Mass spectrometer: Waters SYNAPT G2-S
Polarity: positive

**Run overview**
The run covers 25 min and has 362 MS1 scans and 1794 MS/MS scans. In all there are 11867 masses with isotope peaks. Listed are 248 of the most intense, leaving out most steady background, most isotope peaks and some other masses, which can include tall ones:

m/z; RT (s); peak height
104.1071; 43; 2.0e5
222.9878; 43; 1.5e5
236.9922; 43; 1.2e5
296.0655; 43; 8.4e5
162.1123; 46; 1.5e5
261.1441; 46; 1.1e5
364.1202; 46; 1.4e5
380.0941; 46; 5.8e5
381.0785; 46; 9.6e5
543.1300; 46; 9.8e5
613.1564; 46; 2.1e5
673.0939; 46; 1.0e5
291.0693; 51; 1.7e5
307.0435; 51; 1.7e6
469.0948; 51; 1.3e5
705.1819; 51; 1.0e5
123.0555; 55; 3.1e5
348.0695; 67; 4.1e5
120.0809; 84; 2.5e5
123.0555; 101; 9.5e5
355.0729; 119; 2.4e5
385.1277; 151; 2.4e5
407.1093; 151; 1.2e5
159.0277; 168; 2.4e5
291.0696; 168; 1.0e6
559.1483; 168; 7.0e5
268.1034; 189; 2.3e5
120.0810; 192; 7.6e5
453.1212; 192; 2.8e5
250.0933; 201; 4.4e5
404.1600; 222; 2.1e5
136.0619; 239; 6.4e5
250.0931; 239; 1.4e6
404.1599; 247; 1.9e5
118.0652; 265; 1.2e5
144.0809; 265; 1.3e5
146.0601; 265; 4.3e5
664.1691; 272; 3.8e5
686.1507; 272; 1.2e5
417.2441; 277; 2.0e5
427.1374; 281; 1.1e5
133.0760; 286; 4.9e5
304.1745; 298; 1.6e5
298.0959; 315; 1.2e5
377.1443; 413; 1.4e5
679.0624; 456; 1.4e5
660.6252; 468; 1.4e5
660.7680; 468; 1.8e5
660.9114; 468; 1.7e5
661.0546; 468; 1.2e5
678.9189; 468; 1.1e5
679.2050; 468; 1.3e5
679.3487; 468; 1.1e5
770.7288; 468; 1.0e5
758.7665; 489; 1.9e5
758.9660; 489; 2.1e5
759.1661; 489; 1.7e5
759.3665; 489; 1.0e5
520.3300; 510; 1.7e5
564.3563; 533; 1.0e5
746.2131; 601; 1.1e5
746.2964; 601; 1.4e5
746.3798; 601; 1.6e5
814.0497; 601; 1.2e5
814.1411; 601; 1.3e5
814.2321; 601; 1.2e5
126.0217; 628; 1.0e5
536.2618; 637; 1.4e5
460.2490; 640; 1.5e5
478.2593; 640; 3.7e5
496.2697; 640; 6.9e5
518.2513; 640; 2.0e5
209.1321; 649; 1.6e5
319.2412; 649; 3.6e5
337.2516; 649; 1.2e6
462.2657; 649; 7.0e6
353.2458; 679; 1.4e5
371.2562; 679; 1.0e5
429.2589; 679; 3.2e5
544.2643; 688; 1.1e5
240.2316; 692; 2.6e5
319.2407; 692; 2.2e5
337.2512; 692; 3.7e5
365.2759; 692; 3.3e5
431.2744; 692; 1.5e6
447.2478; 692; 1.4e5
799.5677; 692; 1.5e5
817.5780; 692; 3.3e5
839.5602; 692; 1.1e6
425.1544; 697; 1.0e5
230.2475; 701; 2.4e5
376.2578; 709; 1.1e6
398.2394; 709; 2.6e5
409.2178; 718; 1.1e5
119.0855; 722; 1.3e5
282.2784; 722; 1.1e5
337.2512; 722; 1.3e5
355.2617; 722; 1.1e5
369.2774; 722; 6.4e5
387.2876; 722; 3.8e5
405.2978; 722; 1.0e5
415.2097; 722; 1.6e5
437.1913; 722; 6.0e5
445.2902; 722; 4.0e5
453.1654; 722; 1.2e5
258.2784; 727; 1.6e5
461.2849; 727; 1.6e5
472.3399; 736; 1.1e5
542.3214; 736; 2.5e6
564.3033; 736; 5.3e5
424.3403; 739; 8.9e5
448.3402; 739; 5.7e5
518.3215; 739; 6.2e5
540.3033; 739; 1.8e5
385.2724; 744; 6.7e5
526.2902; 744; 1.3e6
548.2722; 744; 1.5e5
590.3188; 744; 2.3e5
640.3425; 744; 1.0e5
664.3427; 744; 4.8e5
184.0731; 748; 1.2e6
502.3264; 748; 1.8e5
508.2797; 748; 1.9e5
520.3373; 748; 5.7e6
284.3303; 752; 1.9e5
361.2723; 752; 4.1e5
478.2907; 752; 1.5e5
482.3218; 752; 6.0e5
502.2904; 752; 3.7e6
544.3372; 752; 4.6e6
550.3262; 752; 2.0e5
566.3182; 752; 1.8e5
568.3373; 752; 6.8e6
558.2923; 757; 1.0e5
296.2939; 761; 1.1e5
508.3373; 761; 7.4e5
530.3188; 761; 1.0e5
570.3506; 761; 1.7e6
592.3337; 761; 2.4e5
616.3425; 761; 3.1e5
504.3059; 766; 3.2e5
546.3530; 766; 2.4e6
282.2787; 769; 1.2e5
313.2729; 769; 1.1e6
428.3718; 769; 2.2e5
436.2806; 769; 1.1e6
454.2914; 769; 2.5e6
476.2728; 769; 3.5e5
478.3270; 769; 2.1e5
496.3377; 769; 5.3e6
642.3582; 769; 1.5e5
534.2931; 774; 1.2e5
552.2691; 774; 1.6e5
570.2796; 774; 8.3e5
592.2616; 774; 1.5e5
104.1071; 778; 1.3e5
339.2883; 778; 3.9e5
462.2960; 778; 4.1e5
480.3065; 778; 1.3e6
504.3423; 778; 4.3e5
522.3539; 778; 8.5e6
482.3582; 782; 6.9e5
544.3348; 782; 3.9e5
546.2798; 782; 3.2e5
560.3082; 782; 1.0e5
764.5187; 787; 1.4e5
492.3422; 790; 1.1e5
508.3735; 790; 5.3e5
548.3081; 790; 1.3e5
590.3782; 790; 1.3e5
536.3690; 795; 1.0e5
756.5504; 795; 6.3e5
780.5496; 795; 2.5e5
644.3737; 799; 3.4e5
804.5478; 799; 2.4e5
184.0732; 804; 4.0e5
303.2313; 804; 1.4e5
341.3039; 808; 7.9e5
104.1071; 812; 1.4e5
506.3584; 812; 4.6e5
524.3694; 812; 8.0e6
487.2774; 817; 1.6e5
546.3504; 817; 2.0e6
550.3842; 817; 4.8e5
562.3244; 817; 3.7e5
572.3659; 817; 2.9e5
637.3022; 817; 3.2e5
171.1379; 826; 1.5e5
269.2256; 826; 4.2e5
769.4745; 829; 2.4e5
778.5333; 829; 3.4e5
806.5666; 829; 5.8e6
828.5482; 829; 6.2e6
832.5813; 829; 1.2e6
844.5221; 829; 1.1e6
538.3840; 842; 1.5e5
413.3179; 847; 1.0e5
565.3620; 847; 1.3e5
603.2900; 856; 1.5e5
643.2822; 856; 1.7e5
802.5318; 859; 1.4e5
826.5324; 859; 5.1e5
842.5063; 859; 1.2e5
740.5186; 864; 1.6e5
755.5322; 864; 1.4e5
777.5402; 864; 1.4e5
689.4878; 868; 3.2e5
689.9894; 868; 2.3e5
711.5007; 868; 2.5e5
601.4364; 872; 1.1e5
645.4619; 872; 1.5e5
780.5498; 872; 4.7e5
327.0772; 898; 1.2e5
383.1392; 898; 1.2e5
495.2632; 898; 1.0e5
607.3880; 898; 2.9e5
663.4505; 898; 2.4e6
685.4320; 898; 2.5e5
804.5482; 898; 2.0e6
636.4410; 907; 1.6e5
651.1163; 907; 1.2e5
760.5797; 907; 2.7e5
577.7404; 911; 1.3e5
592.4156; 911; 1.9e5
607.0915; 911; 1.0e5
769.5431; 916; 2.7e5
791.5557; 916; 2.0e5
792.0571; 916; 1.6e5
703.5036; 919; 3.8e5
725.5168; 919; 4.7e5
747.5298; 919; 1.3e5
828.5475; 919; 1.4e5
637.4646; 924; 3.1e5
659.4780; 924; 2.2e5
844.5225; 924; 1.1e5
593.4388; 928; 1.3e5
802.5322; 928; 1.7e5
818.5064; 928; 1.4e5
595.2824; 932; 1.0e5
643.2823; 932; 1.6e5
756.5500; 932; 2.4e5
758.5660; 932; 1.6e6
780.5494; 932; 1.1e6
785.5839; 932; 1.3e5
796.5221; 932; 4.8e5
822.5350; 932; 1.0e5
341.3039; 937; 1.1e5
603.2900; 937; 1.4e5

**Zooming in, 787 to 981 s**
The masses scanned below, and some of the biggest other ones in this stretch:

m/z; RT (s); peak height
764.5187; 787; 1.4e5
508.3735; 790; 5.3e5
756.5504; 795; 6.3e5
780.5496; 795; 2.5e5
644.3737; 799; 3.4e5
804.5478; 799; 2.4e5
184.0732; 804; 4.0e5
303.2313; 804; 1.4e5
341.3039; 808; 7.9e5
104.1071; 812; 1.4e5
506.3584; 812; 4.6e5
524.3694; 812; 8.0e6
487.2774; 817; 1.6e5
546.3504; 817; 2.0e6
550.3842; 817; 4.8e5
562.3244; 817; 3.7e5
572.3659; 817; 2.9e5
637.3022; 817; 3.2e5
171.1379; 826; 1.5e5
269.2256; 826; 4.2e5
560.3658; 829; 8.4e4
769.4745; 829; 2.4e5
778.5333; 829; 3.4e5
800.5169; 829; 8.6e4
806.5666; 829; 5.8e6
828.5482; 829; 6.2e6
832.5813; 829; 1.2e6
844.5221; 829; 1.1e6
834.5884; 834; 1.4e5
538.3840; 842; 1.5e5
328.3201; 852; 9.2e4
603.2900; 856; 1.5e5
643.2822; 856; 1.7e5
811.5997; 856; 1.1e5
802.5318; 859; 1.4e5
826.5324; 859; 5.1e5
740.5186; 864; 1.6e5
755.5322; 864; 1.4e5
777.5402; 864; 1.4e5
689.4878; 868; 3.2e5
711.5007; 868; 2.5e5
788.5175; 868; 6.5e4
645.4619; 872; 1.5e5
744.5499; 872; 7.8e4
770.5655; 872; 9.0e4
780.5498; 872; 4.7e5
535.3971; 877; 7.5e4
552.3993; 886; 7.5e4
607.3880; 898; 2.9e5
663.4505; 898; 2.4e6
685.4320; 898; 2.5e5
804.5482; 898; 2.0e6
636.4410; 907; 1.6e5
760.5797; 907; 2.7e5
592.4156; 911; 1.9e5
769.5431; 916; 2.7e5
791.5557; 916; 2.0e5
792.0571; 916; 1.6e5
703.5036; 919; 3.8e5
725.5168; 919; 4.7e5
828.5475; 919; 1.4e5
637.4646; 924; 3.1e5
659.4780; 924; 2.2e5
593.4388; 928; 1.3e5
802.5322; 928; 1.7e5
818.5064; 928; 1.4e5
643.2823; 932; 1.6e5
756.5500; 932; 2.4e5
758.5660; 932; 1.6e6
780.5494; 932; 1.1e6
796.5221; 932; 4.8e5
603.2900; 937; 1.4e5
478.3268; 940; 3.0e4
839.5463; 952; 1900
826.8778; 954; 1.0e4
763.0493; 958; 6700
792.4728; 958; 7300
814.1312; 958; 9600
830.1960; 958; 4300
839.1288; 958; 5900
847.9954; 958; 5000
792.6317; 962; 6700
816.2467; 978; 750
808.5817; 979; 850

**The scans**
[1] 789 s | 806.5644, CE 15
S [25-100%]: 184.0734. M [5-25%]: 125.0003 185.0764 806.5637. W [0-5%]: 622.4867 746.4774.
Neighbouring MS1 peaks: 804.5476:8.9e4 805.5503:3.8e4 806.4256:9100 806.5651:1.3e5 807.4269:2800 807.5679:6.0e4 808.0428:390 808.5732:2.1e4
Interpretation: phosphatidylcholine; PC 38:6; C46H80NO8P; [M+H]+.
Peak assignments:
- 806.5637: C46H81NO8P+ precursor
- 184.0734: C5H15NO4P+
- 125.0003: C2H6O4P+

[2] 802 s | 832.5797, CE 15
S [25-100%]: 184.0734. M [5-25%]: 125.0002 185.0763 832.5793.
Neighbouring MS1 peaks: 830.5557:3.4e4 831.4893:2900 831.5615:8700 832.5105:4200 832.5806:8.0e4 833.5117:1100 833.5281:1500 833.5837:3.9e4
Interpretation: Ion C48H83NO8P+, likely [M+H]+ of C48H82NO8P; structure open. Class: Glycerophospholipids.
Peak assignments:
- 832.5793: C48H83NO8P+ precursor
- 184.0734: C5H15NO4P+
- 125.0002: C2H6O4P+

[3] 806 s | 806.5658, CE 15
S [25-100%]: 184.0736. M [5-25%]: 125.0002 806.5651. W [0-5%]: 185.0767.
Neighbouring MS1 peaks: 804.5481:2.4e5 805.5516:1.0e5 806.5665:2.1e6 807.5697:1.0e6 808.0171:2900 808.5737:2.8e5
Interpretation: Ion C46H81NO8P+, likely [M+H]+ of C46H80NO8P; structure open. Class: Glycerophospholipids.
Peak assignments:
- 806.5651: C46H81NO8P+ precursor
- 184.0736: C5H15NO4P+
- 125.0002: C2H6O4P+

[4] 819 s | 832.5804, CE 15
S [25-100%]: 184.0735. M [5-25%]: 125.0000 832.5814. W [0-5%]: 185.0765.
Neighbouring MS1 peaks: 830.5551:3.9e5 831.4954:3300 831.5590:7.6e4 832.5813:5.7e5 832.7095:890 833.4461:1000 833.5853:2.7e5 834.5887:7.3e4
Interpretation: Ion C48H83NO8P+, likely [M+H]+ of C48H82NO8P; structure open. Class: Glycerophospholipids.
Peak assignments:
- 832.5814: C48H83NO8P+ precursor
- 184.0735: C5H15NO4P+
- 125.0000: C2H6O4P+

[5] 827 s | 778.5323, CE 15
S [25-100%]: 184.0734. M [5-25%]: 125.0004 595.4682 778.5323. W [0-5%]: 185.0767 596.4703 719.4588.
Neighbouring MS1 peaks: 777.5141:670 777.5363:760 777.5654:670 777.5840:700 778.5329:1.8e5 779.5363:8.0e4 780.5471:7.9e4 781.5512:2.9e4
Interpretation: Ion formula C42H78NNaO8P+; adduct and structure open. Class: Glycerophospholipids. Another ion of the same compound would help confirm this.

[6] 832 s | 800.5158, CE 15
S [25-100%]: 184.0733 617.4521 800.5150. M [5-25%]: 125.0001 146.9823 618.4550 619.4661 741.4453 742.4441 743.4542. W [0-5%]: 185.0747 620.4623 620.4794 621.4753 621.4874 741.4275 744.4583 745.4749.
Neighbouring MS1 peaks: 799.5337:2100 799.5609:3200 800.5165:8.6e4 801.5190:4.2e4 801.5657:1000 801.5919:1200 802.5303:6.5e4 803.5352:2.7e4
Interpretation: Ion formula C44H76NNaO8P+; adduct and structure open. Class: Glycerophospholipids.
Peak assignments:
- 800.5150: C44H76NNaO8P+ precursor
- 743.4542: C40H67NNaO8P+•
- 742.4441: C40H66NNaO8P+ (C4H10 lost)
- 741.4453: C41H67NaO8P+ (C3H9N lost)
- 146.9823: C2H5NaO4P+

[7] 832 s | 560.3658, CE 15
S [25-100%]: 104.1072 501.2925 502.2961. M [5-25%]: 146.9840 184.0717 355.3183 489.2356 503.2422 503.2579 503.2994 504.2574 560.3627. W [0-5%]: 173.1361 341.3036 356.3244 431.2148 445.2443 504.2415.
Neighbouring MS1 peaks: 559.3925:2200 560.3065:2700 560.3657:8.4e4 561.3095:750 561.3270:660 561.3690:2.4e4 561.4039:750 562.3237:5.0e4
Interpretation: Ion formula probably C27H56NNaO7P+. Another ion of the same compound would help confirm this.

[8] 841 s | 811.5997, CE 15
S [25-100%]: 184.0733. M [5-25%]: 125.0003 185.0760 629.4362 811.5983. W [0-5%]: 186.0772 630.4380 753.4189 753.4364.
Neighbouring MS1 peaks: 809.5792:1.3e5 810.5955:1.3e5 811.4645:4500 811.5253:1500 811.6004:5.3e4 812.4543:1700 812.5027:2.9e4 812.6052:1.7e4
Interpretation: Probably PC 38:4, C46H84NO8P, as [M+H]+. What was isolated is the M+1 isotope of that ion.

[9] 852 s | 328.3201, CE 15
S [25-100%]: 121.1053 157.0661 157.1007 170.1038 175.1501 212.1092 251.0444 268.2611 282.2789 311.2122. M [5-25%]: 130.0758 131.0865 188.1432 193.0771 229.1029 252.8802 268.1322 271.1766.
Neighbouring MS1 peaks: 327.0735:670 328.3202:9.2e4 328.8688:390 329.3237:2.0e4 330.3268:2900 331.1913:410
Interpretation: Ion formula probably C20H42NO2+. Some main peaks are unassigned, so the spectrum may be mixed.

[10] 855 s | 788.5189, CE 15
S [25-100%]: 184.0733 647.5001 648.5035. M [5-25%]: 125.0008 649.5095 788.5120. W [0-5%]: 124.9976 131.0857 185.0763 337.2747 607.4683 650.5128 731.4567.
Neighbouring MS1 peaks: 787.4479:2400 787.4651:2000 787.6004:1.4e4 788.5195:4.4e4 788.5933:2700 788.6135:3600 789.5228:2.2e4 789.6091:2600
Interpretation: Ion formula C45H75NO8P+; adduct and structure open. Class: Glycerophospholipids.
Peak assignments:
- 607.4683: C33H68O7P+
- 184.0733: C5H15NO4P+
- 125.0008: C2H6O4P+

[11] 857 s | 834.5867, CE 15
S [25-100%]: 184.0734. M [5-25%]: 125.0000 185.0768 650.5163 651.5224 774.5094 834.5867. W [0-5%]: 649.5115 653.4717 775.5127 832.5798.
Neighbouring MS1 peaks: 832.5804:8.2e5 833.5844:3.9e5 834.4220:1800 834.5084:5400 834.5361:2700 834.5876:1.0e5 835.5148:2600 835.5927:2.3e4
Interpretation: Lipid PC 40:7 (C48H82NO8P, [M+H]+); chains and positions are not fixed. What was isolated is the M+2 isotope of that ion.

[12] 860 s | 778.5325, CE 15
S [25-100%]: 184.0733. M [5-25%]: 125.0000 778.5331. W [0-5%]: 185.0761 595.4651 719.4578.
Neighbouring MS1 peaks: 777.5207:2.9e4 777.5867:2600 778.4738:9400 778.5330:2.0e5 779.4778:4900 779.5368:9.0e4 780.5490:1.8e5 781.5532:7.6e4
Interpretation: Lipid: PC 36:6 (C44H76NO8P, [M+H]+).
Peak assignments:
- 778.5331: C44H77NO8P+ precursor
- 184.0733: C5H15NO4P+
- 125.0000: C2H6O4P+

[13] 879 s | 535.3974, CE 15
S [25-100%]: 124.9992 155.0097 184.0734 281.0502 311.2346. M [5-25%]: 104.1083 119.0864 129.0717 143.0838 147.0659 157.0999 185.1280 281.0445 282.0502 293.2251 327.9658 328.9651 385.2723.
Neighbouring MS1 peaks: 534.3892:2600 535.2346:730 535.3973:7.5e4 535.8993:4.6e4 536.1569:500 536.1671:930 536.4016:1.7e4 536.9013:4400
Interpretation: Small ions: 119.0864 C9H11+.

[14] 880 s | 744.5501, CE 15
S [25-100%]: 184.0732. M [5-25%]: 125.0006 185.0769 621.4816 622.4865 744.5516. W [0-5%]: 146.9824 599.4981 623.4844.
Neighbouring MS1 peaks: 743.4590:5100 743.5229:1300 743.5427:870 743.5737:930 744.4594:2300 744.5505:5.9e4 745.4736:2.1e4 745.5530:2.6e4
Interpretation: Ion C41H79NO8P+, likely [M+H]+ of C41H78NO8P; structure open. Class: Glycerophospholipids.
Peak assignments:
- 744.5516: C41H79NO8P+ precursor
- 184.0732: C5H15NO4P+
- 125.0006: C2H6O4P+

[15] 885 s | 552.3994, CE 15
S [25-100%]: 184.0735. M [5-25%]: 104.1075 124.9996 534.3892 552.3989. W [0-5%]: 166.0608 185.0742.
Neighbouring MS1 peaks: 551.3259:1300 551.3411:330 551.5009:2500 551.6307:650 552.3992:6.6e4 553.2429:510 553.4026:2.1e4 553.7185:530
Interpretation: Lipid: LPC 20:0 (C28H58NO7P, [M+H]+).
Peak assignments:
- 552.3989: C28H59NO7P+ precursor
- 184.0735: C5H15NO4P+
- 124.9996: C2H6O4P+
- 104.1075: C5H14NO+

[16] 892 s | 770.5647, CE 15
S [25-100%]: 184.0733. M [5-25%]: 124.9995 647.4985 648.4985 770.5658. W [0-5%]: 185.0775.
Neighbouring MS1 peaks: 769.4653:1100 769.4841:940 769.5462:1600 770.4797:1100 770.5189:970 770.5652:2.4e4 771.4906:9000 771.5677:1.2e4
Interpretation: Ion formula C43H81NO8P+; adduct and structure open. Class: Glycerophospholipids.
Peak assignments:
- 770.5658: C43H81NO8P+ precursor
- 184.0733: C5H15NO4P+
- 124.9995: C2H6O4P+

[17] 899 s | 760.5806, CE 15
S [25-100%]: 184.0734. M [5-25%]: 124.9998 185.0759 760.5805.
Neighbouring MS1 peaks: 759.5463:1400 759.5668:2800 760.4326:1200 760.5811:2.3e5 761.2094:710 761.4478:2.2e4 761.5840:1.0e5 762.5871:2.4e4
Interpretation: Ion C42H83NO8P+, likely [M+H]+ of C42H82NO8P; structure open. Class: Glycerophospholipids.
Peak assignments:
- 760.5805: C42H83NO8P+ precursor
- 184.0734: C5H15NO4P+
- 124.9998: C2H6O4P+

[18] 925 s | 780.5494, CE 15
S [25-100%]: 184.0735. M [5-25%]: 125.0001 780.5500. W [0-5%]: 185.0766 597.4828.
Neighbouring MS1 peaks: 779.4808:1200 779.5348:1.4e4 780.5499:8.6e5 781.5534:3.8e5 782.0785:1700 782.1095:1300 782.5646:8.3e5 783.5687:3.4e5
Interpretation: Ion formula C42H80NNaO8P+; adduct and structure open. Class: Glycerophospholipids. Another ion of the same compound would help confirm this.

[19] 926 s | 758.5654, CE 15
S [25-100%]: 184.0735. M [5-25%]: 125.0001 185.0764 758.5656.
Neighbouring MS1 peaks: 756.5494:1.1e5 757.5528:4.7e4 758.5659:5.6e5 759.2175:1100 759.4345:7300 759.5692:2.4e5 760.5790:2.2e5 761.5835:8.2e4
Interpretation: Appears at about the same time as scan 18, and together they fit one molecule, C42H80NO8P, as [M+Na]+ there and [M+H]+ here. Lipid PC 34:2 (C42H80NO8P, [M+H]+); chains and positions are not fixed.
Peak assignments:
- 758.5656: C42H81NO8P+ precursor
- 184.0735: C5H15NO4P+
- 125.0001: C2H6O4P+

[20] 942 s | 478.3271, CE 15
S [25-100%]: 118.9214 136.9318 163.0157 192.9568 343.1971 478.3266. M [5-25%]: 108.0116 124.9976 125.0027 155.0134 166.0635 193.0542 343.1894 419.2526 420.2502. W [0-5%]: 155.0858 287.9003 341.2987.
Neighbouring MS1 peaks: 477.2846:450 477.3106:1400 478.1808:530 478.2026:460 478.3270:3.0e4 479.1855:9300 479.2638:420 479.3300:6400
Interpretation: Small ions: 155.0858 C12H11+.

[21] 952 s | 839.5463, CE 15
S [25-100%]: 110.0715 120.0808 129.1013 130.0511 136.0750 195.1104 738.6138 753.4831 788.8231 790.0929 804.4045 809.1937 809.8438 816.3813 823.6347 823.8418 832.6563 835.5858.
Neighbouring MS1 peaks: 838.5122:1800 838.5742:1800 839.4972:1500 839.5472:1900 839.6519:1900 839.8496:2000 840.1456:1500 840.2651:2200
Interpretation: Small ions: 120.0808 C8H10N+, 110.0715 C5H8N3+. Possible markers: 120.0808 (phenylalanine immonium), 110.0715 (histidine immonium). The spectrum may be mixed.

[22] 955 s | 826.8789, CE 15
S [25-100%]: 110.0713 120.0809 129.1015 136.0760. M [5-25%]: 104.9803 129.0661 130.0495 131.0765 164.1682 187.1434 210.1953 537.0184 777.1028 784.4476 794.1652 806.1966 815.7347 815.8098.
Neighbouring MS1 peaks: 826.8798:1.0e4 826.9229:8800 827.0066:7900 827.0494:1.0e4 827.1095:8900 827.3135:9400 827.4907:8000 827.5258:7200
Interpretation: Small ions: 136.0760 C8H10NO+, 130.0495 C5H8NO3+, 129.0661 C5H9N2O2+, 120.0809 C8H10N+, 110.0713 C5H8N3+. Possible markers: 136.0760 (tyrosine immonium), 120.0809 (phenylalanine immonium), 110.0713 (histidine immonium). The spectrum may be mixed.

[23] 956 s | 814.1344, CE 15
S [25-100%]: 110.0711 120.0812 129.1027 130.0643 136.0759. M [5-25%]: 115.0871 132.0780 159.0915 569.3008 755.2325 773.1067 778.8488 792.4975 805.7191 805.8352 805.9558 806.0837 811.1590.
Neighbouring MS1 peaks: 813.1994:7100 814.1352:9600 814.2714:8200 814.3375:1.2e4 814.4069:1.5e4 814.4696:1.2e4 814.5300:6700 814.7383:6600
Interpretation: Small ions: 159.0915 C10H11N2+, 136.0759 C8H10NO+, 129.1027 C6H13N2O+, 120.0812 C8H10N+, 115.0871 C5H11N2O+, 110.0711 C5H8N3+. Possible markers: 159.0915 (tryptophan immonium), 136.0759 (tyrosine immonium), 120.0812 (phenylalanine immonium). The spectrum may be mixed.

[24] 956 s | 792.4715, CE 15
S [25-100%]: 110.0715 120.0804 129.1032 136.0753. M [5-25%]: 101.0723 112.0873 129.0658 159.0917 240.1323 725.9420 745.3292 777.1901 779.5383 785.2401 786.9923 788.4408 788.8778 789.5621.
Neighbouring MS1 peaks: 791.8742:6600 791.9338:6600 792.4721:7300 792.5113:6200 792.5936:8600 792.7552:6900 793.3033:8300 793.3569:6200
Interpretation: Small ions: 159.0917 C10H11N2+, 129.1032 C6H13N2O+, 129.0658 C5H9N2O2+, 120.0804 C8H10N+, 110.0715 C5H8N3+. Possible markers: 120.0804 (phenylalanine immonium), 110.0715 (histidine immonium). The spectrum may be mixed.

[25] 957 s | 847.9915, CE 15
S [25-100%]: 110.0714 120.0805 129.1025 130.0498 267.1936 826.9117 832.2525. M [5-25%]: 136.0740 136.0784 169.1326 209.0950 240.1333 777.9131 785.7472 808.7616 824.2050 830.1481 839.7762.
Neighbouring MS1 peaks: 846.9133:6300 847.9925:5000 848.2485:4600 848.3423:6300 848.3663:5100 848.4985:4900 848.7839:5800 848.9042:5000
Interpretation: Small ions: 130.0498 C5H8NO3+, 129.1025 C6H13N2O+, 120.0805 C8H10N+, 110.0714 C5H8N3+. Possible markers: 120.0805 (phenylalanine immonium), 110.0714 (histidine immonium). The spectrum may be mixed.

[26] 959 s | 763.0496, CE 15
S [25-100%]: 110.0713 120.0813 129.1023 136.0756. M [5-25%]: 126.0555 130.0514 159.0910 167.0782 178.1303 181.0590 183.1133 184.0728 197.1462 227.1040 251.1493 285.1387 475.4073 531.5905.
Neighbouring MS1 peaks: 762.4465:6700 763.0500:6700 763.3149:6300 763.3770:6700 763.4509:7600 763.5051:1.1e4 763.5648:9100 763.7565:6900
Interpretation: Small ions: 126.0555 C6H8NO2+, 120.0813 C8H10N+, 110.0713 C5H8N3+. Possible markers: 120.0813 (phenylalanine immonium), 110.0713 (histidine immonium). The spectrum may be mixed.

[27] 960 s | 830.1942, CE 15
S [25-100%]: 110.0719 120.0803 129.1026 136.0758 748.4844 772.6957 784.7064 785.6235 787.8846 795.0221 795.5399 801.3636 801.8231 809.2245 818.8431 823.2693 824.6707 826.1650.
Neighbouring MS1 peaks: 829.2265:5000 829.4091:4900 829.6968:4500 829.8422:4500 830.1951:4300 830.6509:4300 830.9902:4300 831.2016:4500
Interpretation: Small ions: 129.1026 C6H13N2O+, 120.0803 C8H10N+. Possible markers: 120.0803 (phenylalanine immonium). The spectrum may be mixed.

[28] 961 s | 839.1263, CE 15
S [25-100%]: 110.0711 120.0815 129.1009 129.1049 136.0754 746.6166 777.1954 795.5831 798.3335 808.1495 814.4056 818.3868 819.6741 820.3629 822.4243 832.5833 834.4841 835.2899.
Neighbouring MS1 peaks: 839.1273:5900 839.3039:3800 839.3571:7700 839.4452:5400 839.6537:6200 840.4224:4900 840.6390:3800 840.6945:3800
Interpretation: Small ions: 120.0815 C8H10N+, 110.0711 C5H8N3+. Possible markers: 120.0815 (phenylalanine immonium), 110.0711 (histidine immonium). The spectrum may be mixed.

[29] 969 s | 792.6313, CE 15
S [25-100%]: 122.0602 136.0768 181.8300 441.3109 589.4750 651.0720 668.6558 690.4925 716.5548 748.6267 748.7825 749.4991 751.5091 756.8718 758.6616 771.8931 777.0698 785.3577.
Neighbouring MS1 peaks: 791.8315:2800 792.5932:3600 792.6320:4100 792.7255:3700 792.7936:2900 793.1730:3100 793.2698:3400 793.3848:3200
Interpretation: Small ions: 136.0768 C8H10NO+. Possible markers: 136.0768 (tyrosine immonium). The spectrum may be mixed.

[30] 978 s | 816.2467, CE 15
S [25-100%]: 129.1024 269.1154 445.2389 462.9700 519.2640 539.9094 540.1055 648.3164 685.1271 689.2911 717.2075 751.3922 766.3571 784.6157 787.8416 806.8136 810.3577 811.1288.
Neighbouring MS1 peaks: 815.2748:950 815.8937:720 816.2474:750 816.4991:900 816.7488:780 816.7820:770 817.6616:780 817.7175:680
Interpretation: No annotation. The spectrum may be mixed.

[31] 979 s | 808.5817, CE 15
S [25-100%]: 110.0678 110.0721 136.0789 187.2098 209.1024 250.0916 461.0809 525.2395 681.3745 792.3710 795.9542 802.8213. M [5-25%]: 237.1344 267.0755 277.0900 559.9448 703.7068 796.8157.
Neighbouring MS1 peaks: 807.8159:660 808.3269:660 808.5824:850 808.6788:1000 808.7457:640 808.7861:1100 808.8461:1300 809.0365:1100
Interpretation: Not annotated. The spectrum may be mixed.

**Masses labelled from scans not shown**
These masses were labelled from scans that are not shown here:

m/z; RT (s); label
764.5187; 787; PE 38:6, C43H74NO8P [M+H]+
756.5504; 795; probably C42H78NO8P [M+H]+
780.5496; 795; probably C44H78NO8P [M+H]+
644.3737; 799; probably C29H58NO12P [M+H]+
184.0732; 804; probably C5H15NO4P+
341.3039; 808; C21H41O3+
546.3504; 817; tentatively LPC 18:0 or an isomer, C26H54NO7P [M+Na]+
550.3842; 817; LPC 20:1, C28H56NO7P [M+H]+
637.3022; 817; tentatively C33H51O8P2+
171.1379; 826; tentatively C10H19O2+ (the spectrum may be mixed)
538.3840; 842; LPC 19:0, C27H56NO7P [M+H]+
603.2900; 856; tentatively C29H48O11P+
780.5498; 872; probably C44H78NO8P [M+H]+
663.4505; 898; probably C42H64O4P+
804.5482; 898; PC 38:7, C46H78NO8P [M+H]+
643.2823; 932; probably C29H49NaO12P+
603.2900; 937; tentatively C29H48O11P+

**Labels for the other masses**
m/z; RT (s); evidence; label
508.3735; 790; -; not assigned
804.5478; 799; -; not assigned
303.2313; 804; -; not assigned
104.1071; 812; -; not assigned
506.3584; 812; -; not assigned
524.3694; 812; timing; probably [M+H]+ of the molecule that gives 546.3504 (tentatively LPC 18:0 or an isomer)
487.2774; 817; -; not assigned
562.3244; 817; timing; probably [M+K]+ of the molecule that gives 546.3504 (tentatively LPC 18:0 or an isomer)
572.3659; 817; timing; probably [M+Na]+ of the molecule that gives 550.3842 (LPC 20:1)
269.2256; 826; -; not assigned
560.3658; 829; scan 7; tentatively C27H56NNaO7P+
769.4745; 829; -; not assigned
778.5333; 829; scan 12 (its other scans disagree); PC 36:6, C44H76NO8P [M+H]+
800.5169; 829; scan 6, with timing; probably [M+Na]+ of the molecule that gives 778.5333 (PC 36:6)
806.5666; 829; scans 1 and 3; PC 38:6, C46H80NO8P [M+H]+
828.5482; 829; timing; probably [M+Na]+ of the molecule that gives 806.5666 (PC 38:6)
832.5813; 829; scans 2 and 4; probably C48H82NO8P [M+H]+
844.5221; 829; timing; probably [M+K]+ of the molecule that gives 806.5666 (PC 38:6)
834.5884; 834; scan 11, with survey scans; probably an isotope peak of 832.5813
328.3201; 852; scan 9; tentatively C20H42NO2+ (the spectrum may be mixed)
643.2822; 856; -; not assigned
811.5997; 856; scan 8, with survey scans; probably an isotope peak of 810.5939
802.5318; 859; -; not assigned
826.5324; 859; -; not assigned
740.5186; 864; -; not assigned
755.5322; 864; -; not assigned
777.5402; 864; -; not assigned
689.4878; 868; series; likely an ethoxylated polymer, in a series 44.026 Da apart in neutral mass
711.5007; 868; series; likely an ethoxylated polymer, in a series 44.026 Da apart in neutral mass
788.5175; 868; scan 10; C45H75NO8P+
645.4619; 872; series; likely an ethoxylated polymer, in a series 44.026 Da apart in neutral mass
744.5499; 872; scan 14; probably C41H78NO8P [M+H]+
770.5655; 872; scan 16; C43H81NO8P+
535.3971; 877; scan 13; not assigned
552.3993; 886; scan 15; LPC 20:0, C28H58NO7P [M+H]+
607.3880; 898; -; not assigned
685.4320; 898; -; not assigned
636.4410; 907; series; likely an ethoxylated polymer, in a series 44.026 Da apart in neutral mass
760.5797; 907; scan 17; probably C42H82NO8P [M+H]+
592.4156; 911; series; likely an ethoxylated polymer, in a series 44.026 Da apart in neutral mass
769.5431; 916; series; likely an ethoxylated polymer, in a series 44.026 Da apart in neutral mass
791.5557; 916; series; likely an ethoxylated polymer, in a series 44.026 Da apart in neutral mass
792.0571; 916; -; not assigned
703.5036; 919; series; likely an ethoxylated polymer, in a series 44.026 Da apart in neutral mass
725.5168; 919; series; likely an ethoxylated polymer, in a series 44.026 Da apart in neutral mass
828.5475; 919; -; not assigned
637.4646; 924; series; likely an ethoxylated polymer, in a series 44.026 Da apart in neutral mass
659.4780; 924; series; likely an ethoxylated polymer, in a series 44.026 Da apart in neutral mass
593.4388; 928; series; likely an ethoxylated polymer, in a series 44.026 Da apart in neutral mass
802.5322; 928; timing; probably [M+2Na-H]+ of the molecule that gives 758.5660 (PC 34:2)
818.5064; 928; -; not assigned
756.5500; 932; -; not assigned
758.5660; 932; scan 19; PC 34:2, C42H80NO8P [M+H]+
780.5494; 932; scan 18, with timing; probably [M+Na]+ of the molecule that gives 758.5660 (PC 34:2)
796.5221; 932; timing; probably [M+K]+ of the molecule that gives 758.5660 (PC 34:2)
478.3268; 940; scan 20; not assigned
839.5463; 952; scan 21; not assigned
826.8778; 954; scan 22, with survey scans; probably an isotope peak of 826.3853
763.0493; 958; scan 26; not assigned
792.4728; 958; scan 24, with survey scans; probably an isotope peak of 792.1405
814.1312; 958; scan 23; not assigned
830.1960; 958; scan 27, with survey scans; probably an isotope peak of 829.6989
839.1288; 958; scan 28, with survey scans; probably an isotope peak of 838.6344
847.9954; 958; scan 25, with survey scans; probably an isotope peak of 847.3356
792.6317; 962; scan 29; not assigned
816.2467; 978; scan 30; not assigned
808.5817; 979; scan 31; not assigned

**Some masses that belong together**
- At 817 s, 2 masses probably come from one molecule, LPC 20:1 (C28H56NO7P): 550.3842 [M+H]+ and 572.3659 [M+Na]+.
- At 817 s, 3 masses probably come from one molecule, tentatively LPC 18:0 or an isomer (C26H54NO7P): 546.3504 [M+Na]+, 524.3694 [M+H]+ and 562.3244 [M+K]+.
- At 829 s, 3 masses probably come from one molecule, PC 38:6 (C46H80NO8P): 806.5666 [M+H]+, 828.5482 [M+Na]+ and 844.5221 [M+K]+.
- At 829 s, 2 masses probably come from one molecule, PC 36:6 (C44H76NO8P): 778.5333 [M+H]+ and 800.5169 [M+Na]+.
- At 932 s, 4 masses probably come from one molecule, PC 34:2 (C42H80NO8P): 758.5660 [M+H]+, 780.5494 [M+Na]+, 796.5221 [M+K]+ and 802.5322 [M+2Na-H]+.